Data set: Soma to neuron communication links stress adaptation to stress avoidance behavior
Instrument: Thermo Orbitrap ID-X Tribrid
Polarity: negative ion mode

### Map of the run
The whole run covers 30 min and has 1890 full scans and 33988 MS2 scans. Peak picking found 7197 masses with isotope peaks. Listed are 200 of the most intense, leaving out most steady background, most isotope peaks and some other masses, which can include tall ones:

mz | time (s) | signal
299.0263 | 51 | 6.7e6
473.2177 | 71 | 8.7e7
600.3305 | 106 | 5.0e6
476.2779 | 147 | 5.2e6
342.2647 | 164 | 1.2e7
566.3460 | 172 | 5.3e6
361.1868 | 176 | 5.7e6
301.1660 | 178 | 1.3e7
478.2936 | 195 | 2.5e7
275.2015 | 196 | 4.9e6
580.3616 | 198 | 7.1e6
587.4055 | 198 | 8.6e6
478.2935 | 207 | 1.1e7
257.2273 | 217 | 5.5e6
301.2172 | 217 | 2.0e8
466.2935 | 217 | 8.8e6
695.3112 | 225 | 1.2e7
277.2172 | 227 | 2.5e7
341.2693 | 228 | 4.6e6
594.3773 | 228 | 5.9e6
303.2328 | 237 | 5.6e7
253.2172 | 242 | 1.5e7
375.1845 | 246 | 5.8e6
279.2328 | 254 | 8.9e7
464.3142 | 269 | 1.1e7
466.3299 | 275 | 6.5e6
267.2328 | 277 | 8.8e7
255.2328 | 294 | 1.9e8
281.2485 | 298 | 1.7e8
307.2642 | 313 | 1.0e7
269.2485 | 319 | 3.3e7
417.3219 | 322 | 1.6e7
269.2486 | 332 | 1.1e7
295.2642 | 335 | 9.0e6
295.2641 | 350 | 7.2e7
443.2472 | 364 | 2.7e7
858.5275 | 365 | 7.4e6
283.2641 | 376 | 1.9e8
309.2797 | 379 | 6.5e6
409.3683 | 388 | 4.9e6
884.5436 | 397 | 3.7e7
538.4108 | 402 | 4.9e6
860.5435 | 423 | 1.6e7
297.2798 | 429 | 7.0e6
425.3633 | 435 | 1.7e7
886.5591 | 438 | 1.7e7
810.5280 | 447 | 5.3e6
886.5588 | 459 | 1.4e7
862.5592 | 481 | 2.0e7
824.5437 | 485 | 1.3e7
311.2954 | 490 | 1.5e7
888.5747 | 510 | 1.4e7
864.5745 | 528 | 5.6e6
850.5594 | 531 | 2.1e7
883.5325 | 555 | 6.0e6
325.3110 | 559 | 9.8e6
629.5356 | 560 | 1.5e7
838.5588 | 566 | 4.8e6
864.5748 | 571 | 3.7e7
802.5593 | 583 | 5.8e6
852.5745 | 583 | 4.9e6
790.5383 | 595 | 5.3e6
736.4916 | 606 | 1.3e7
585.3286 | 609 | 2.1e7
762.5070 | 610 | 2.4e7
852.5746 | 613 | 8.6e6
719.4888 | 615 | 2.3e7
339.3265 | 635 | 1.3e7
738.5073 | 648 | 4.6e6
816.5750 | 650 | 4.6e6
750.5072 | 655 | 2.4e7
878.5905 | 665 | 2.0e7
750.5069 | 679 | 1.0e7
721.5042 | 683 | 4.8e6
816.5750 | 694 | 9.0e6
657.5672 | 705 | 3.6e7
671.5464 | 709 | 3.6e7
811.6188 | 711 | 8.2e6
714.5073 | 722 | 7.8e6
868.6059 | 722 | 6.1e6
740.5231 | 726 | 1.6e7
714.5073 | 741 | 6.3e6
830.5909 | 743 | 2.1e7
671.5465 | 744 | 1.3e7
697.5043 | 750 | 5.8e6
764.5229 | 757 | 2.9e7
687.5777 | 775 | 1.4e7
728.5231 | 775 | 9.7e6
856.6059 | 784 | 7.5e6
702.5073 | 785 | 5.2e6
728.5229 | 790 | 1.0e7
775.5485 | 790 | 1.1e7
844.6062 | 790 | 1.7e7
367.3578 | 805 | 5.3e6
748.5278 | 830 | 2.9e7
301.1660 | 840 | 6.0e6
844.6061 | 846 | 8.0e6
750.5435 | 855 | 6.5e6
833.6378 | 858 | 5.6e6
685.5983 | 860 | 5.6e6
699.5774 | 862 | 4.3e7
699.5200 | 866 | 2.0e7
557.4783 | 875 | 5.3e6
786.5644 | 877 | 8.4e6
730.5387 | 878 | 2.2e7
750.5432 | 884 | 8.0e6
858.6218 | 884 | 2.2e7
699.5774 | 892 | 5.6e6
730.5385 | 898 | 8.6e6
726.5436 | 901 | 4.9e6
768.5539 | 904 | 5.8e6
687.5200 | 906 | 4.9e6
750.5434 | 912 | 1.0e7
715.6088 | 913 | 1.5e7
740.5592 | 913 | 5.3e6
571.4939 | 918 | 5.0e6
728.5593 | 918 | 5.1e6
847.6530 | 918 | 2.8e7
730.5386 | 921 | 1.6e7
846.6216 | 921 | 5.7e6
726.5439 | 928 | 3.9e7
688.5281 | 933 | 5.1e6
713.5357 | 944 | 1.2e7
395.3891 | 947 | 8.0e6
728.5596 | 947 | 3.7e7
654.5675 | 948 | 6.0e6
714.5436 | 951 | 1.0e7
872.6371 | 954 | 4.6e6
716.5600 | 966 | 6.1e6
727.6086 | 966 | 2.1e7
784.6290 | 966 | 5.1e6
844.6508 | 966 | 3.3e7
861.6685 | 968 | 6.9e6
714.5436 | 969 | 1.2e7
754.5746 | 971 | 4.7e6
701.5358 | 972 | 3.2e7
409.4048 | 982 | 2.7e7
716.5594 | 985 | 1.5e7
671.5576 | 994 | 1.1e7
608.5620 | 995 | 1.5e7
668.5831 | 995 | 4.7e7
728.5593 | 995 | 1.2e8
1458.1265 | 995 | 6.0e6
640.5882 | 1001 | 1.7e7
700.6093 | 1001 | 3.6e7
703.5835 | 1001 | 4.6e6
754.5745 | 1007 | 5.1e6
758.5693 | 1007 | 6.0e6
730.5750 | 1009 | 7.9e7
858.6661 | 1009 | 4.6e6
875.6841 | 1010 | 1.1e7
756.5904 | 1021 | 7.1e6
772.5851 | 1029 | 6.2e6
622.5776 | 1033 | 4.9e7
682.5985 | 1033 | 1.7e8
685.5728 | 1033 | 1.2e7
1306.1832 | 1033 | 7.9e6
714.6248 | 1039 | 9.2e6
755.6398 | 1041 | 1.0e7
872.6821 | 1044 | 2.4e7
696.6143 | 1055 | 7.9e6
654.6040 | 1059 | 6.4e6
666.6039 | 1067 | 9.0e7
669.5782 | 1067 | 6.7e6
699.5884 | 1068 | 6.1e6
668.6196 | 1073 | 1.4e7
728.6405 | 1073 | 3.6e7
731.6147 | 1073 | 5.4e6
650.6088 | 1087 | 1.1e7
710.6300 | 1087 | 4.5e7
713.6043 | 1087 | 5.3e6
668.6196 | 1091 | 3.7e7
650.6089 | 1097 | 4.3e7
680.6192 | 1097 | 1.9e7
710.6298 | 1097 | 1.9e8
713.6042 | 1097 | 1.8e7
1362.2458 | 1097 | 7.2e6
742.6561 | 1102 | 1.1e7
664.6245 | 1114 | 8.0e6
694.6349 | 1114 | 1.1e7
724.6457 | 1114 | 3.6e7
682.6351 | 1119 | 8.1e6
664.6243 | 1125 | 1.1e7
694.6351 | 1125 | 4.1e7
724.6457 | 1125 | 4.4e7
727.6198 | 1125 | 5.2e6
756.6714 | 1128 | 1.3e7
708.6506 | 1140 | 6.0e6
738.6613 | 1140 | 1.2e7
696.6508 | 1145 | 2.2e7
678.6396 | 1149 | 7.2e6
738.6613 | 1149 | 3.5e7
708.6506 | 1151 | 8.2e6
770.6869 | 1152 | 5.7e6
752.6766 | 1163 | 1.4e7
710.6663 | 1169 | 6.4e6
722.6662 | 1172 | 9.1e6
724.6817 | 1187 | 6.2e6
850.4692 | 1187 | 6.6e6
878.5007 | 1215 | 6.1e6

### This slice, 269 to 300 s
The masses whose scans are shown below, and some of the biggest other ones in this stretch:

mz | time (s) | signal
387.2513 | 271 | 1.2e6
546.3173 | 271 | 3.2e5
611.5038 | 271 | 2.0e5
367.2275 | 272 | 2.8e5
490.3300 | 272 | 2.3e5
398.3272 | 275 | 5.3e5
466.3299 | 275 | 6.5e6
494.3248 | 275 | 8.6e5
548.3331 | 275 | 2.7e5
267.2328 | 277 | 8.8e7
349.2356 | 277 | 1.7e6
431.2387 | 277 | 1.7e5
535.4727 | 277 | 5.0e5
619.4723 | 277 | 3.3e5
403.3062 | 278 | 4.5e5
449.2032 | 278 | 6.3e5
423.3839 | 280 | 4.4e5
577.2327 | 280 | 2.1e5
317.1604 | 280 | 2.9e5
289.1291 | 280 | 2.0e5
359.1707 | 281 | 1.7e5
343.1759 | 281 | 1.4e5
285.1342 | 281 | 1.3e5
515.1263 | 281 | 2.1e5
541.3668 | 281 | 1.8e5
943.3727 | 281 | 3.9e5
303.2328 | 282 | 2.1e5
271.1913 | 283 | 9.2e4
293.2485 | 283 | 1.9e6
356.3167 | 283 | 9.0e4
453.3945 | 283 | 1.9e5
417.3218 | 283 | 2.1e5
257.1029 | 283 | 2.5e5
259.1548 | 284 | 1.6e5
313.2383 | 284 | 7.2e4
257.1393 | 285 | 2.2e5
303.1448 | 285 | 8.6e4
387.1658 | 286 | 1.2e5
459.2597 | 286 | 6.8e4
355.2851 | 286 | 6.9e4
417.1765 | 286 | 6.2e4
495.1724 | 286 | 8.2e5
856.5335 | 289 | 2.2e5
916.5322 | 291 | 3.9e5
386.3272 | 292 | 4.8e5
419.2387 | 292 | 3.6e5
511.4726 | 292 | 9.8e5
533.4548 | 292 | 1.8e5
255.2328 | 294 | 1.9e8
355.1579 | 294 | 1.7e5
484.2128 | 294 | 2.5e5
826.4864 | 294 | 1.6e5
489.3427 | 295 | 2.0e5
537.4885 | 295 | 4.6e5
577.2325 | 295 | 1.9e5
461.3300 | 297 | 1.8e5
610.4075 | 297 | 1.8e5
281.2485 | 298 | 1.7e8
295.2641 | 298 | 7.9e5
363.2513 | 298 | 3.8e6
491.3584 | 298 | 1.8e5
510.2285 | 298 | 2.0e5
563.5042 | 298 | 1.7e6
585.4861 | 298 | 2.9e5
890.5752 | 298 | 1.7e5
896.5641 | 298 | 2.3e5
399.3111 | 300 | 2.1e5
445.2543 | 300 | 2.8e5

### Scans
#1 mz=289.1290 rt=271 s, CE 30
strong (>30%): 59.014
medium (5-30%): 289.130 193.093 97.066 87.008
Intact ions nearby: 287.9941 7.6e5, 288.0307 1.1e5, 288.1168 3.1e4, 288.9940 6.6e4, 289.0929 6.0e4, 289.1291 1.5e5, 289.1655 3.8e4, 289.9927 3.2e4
Tentative composition C13H21O7-. Confidence 0.77. The spectrum may be mixed.
Annotated peaks: 289.130 precursor | 97.066 C6H9O- | 87.008 C3H3O3- | 59.014 C2H3O2-

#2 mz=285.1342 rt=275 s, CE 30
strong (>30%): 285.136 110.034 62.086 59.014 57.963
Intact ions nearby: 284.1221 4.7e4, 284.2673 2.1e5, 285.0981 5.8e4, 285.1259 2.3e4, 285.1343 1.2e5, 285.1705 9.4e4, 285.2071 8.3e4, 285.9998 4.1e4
Composition C14H21O6-; not identified further. This scan alone may not settle the call. The spectrum may be mixed.

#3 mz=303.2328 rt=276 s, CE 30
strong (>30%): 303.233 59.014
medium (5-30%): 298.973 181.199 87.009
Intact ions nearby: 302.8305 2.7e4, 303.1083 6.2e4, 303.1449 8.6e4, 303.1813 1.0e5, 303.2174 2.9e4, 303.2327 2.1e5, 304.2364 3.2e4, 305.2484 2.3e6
Composition C20H31O2-; not identified further. This scan alone may not settle the call. Confidence 0.98. The spectrum may be mixed.
Annotated peaks: 303.233 precursor | 59.014 C2H3O2-

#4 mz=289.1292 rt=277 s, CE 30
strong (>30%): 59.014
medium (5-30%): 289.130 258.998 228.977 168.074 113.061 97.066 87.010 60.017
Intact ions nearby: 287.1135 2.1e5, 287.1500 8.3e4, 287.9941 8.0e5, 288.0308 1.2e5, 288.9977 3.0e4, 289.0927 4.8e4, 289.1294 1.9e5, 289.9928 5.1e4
Tentative composition C13H21O7-. Confidence 0.80.
Annotated peaks: 289.130 precursor | 113.061 C6H9O2- | 97.066 C6H9O- | 87.010 C3H3O3- | 59.014 C2H3O2-

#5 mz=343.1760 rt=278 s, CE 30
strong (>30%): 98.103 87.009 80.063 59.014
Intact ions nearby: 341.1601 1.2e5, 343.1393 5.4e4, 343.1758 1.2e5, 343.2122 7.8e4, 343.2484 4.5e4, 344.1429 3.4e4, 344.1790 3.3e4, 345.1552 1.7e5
Composition C17H27O7-; not identified further. This scan alone may not settle the call. Confidence 0.97. The spectrum may be mixed.
Annotated peaks: 87.009 C3H3O3- | 59.014 C2H3O2-

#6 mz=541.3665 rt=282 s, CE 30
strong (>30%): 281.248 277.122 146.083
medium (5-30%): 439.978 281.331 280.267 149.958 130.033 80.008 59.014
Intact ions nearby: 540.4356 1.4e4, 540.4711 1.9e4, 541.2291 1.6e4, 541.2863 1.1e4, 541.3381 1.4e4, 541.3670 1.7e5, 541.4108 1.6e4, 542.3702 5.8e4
C29H53N2O5S-; most likely C29H54N2O5S as [M-H]-. No structure assigned. Confidence 0.93.
Annotated peaks: 281.248 C18H33O2- | 277.122 C11H21N2O4S- | 146.083 C6H12NO3- | 130.033 C5H8NOS- | 59.014 C2H3O2-

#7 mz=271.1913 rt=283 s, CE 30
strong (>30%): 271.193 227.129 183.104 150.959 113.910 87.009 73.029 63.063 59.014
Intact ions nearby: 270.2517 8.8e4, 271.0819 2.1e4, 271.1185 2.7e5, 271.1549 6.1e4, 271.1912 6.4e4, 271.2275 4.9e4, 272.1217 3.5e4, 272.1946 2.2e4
Composition C15H27O4-; not identified further. Confidence 1.00.
Annotated peaks: 271.193 precursor | 227.129 C12H19O4- (loss of C3H8) | 87.009 C3H3O3- | 73.029 C3H5O2- | 59.014 C2H3O2-

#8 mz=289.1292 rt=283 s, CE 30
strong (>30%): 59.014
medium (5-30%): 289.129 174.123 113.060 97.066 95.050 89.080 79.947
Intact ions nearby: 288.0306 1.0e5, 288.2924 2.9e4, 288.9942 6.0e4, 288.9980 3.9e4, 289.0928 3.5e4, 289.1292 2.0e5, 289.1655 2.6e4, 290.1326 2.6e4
Composition C13H21O7-; not identified further. Confidence 0.99.
Annotated peaks: 289.129 precursor | 113.060 C6H9O2- | 97.066 C6H9O- | 95.050 C6H7O- | 59.014 C2H3O2-

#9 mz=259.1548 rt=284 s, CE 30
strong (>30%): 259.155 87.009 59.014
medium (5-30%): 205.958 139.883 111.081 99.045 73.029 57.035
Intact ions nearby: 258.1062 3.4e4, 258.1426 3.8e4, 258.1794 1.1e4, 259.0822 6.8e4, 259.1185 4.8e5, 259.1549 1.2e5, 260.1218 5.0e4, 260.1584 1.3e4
Composition C13H23O5-; not identified further. Confidence 1.00.
Annotated peaks: 259.155 precursor | 111.081 C7H11O- | 99.045 C5H7O2- | 87.009 C3H3O3- | 73.029 C3H5O2- | 59.014 C2H3O2- | 57.035 C3H5O-

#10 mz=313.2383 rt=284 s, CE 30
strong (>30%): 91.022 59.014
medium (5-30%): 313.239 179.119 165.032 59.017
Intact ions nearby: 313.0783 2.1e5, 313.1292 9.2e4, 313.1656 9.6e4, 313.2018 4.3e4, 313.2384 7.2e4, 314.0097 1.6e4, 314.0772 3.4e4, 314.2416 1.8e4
Composition C18H33O4-; not identified further. This scan alone may not settle the call. Some main peaks are unassigned, so the spectrum may be mixed. The spectrum may be mixed.

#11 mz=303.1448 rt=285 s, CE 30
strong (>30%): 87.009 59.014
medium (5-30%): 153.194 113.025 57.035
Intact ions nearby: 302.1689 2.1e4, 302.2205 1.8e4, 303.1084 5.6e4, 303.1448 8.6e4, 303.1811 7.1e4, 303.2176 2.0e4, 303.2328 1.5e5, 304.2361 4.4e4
Composition C14H23O7-; not identified further. This scan alone may not settle the call. Confidence 0.96. The spectrum may be mixed.
Annotated peaks: 113.025 C5H5O3- | 87.009 C3H3O3- | 59.014 C2H3O2- | 57.035 C3H5O-

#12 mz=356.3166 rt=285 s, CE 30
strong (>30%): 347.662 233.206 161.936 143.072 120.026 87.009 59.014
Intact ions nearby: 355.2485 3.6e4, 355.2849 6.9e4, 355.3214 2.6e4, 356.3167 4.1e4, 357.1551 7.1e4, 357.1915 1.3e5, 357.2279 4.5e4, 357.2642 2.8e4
Tentative composition C21H42NO3-. Another ion of the same compound would help confirm this. Some main peaks are unassigned, so the spectrum may be mixed.

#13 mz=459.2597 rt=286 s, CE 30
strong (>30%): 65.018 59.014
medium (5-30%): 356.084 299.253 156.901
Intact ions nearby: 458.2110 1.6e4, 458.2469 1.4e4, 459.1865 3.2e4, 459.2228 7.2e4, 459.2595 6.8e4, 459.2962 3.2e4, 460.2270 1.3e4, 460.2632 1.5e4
Tentative composition C23H39O9-. This scan alone may not settle the call. The spectrum may be mixed.

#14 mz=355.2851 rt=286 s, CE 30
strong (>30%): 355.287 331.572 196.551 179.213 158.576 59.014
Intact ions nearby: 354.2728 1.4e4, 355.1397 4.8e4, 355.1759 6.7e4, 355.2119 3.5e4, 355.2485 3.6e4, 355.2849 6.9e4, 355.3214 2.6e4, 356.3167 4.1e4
Tentative composition C21H39O4-. This scan alone may not settle the call. The spectrum may be mixed.

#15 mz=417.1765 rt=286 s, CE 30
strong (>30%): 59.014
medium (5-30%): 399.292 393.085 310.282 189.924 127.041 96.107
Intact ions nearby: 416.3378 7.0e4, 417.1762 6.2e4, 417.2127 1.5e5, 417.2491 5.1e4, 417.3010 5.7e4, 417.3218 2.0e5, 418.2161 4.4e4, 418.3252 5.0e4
Composition C19H29O10-; not identified further. This scan alone may not settle the call. Confidence 0.91. The spectrum may be mixed.
Annotated peaks: 59.014 C2H3O2-

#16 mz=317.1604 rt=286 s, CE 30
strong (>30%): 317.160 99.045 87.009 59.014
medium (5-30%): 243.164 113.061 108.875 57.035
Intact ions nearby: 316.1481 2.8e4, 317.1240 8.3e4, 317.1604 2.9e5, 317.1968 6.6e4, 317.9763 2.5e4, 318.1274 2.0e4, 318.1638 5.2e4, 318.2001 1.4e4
Composition C15H25O7-; not identified further. Confidence 0.92.
Annotated peaks: 317.160 precursor | 113.061 C6H9O2- | 99.045 C5H7O2- | 87.009 C3H3O3- | 59.014 C2H3O2- | 57.035 C3H5O-

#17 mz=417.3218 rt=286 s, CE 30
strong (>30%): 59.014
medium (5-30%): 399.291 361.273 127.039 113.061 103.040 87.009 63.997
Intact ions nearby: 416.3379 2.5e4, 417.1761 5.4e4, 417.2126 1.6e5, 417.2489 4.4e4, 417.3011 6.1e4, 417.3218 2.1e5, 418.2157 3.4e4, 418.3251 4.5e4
Tentative composition C23H45O6-. Confidence 0.65. The spectrum may be mixed.
Annotated peaks: 127.039 C6H7O3- | 113.061 C6H9O2- | 103.040 C4H7O3- | 87.009 C3H3O3- | 59.014 C2H3O2-

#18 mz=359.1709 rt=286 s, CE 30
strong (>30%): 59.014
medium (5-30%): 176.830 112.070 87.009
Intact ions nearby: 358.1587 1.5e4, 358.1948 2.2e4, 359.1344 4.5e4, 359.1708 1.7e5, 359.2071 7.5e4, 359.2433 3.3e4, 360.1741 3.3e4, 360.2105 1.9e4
Composition C17H27O8-; not identified further. Confidence 0.96.
Annotated peaks: 87.009 C3H3O3- | 59.014 C2H3O2-

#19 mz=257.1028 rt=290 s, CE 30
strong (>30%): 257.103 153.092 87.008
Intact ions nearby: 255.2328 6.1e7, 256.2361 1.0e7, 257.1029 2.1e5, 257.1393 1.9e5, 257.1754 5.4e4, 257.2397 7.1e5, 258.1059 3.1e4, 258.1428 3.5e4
Composition C12H17O6-; not identified further. Confidence 0.94.
Annotated peaks: 257.103 precursor | 153.092 C9H13O2- | 87.008 C3H3O3-

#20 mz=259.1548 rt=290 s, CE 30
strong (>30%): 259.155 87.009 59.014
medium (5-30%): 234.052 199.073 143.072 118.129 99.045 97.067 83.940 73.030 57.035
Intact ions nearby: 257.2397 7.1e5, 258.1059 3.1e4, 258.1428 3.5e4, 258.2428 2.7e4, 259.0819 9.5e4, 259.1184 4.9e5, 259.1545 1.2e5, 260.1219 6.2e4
Composition C13H23O5-; not identified further. Confidence 1.00.
Annotated peaks: 259.155 precursor | 143.072 C7H11O3- | 99.045 C5H7O2- | 97.067 C6H9O- | 87.009 C3H3O3- | 73.030 C3H5O2- | 59.014 C2H3O2- | 57.035 C3H5O-

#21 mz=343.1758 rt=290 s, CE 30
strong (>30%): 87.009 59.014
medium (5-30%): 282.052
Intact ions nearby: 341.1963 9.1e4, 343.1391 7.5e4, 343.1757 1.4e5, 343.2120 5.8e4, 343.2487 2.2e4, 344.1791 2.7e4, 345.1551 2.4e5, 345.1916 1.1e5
Composition C17H27O7-; not identified further. Confidence 0.99.
Annotated peaks: 87.009 C3H3O3- | 59.014 C2H3O2-

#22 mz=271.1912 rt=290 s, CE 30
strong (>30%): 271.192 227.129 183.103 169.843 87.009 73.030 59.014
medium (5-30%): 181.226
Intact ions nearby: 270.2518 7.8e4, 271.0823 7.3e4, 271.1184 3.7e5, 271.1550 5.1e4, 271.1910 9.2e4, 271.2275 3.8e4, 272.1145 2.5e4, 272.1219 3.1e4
Composition C15H27O4-; not identified further. Confidence 1.00.
Annotated peaks: 271.192 precursor | 227.129 C12H19O4- (loss of C3H8) | 183.103 C10H15O3- (loss of C5H12O) | 87.009 C3H3O3- | 73.030 C3H5O2- | 59.014 C2H3O2-

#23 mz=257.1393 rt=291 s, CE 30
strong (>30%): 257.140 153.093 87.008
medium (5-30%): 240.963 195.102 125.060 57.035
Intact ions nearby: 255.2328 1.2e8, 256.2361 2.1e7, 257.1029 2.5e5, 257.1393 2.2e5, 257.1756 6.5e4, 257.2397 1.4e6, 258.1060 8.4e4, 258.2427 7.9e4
Composition C13H21O5-; not identified further. Confidence 0.93.
Annotated peaks: 257.140 precursor | 195.102 C11H15O3- (loss of C2H6O2) | 153.093 C9H13O2- | 125.060 C7H9O2- | 87.008 C3H3O3- | 57.035 C3H5O-

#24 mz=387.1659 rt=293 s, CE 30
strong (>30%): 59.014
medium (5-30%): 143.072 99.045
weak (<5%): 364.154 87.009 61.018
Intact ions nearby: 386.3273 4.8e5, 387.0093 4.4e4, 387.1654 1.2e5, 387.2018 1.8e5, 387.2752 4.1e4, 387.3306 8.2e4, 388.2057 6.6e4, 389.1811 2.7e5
Composition C18H27O9-; not identified further. Confidence 0.98.
Annotated peaks: 143.072 C7H11O3- | 99.045 C5H7O2- | 87.009 C3H3O3- | 59.014 C2H3O2-

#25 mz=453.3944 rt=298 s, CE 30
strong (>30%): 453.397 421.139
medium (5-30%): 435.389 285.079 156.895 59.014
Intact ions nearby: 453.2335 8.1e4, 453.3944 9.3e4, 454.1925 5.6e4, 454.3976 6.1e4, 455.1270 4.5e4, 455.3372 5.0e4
Composition C28H53O4-; not identified further. This scan alone may not settle the call. The spectrum may be mixed.

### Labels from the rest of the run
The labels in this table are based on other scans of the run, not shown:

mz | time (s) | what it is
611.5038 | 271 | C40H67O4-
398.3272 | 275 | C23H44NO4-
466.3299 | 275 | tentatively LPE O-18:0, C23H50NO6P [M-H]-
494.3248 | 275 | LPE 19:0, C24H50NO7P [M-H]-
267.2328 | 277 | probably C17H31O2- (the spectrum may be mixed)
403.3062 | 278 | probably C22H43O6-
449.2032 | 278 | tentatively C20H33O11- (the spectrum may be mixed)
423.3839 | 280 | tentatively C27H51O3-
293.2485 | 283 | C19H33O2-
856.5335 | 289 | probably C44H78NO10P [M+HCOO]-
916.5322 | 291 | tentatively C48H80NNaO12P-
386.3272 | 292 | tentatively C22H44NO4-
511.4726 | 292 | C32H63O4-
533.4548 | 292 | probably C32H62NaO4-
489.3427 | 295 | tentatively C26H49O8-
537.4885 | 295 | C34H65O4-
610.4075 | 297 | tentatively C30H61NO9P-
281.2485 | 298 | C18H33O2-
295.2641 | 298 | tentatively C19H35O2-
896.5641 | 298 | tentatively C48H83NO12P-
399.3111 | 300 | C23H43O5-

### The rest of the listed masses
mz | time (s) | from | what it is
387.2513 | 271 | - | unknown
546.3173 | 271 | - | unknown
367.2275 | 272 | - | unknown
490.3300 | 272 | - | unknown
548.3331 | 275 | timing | probably [M-H+CH3COONa]- of the molecule that gives 466.3299 (tentatively LPE O-18:0)
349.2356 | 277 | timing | probably [M-H+CH3COONa]- of the molecule that gives 267.2328 (C17H32O2)
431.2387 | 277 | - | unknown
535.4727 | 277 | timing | probably [2M-H]- of the molecule that gives 267.2328 (C17H32O2)
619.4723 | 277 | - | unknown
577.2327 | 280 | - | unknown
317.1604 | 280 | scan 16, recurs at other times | C15H25O7- (perhaps background, or a peak's tail)
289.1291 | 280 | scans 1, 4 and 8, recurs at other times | tentatively C13H21O7- (the spectrum may be mixed) (perhaps background, or a peak's tail)
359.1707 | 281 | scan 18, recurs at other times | C17H27O8- (perhaps background, or a peak's tail)
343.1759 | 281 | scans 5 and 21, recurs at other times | probably C17H27O7- (the spectrum may be mixed) (perhaps background, or a peak's tail)
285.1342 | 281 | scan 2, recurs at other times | probably C14H21O6- (the spectrum may be mixed) (perhaps background, or a peak's tail)
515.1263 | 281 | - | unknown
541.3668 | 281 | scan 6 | probably C29H54N2O5S [M-H]-
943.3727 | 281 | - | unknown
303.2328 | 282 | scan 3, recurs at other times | probably C20H31O2- (the spectrum may be mixed) (perhaps background, or a peak's tail)
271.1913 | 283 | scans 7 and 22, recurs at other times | C15H27O4- (perhaps background, or a peak's tail)
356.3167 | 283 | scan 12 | tentatively C21H42NO3- (the spectrum may be mixed)
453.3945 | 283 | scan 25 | probably C28H53O4- (the spectrum may be mixed)
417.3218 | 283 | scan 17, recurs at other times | tentatively C23H45O6- (the spectrum may be mixed) (perhaps background, or a peak's tail)
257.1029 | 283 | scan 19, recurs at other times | C12H17O6- (perhaps background, or a peak's tail)
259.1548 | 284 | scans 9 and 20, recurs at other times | C13H23O5- (perhaps background, or a peak's tail)
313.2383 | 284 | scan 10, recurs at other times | probably C18H33O4- (the spectrum may be mixed) (perhaps background, or a peak's tail)
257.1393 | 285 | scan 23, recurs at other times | C13H21O5- (perhaps background, or a peak's tail)
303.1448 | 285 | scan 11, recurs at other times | probably C14H23O7- (the spectrum may be mixed) (perhaps background, or a peak's tail)
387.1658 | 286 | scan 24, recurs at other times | C18H27O9- (perhaps background, or a peak's tail)
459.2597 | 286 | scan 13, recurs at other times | tentatively C23H39O9- (the spectrum may be mixed) (perhaps background, or a peak's tail)
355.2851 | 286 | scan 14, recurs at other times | tentatively C21H39O4- (the spectrum may be mixed) (perhaps background, or a peak's tail)
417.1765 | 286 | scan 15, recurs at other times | probably C19H29O10- (the spectrum may be mixed) (perhaps background, or a peak's tail)
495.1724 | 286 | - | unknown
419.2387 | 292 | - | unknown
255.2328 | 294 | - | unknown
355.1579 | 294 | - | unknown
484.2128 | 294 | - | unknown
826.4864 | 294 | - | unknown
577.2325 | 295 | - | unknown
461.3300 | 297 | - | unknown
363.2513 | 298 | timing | probably [M-H+CH3COONa]- of the molecule that gives 281.2485 (C18H34O2)
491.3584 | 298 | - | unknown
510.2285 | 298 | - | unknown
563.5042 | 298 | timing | probably [2M-H]- of the molecule that gives 281.2485 (C18H34O2)
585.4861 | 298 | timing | probably [2M+Na-2H]- of the molecule that gives 281.2485 (C18H34O2)
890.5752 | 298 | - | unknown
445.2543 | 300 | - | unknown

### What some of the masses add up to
- At 275 s, 2 masses probably come from one molecule, tentatively LPE O-18:0 (C23H50NO6P): 466.3299 [M-H]- and 548.3331 [M-H+CH3COONa]-.
- At 277 s, 3 masses probably come from one molecule, C17H32O2: 267.2328 [M-H]-, 349.2356 [M-H+CH3COONa]- and 535.4727 [2M-H]-.
- At 298 s, 4 masses probably come from one molecule, C18H34O2: 281.2485 [M-H]-, 363.2513 [M-H+CH3COONa]-, 563.5042 [2M-H]- and 585.4861 [2M+Na-2H]-.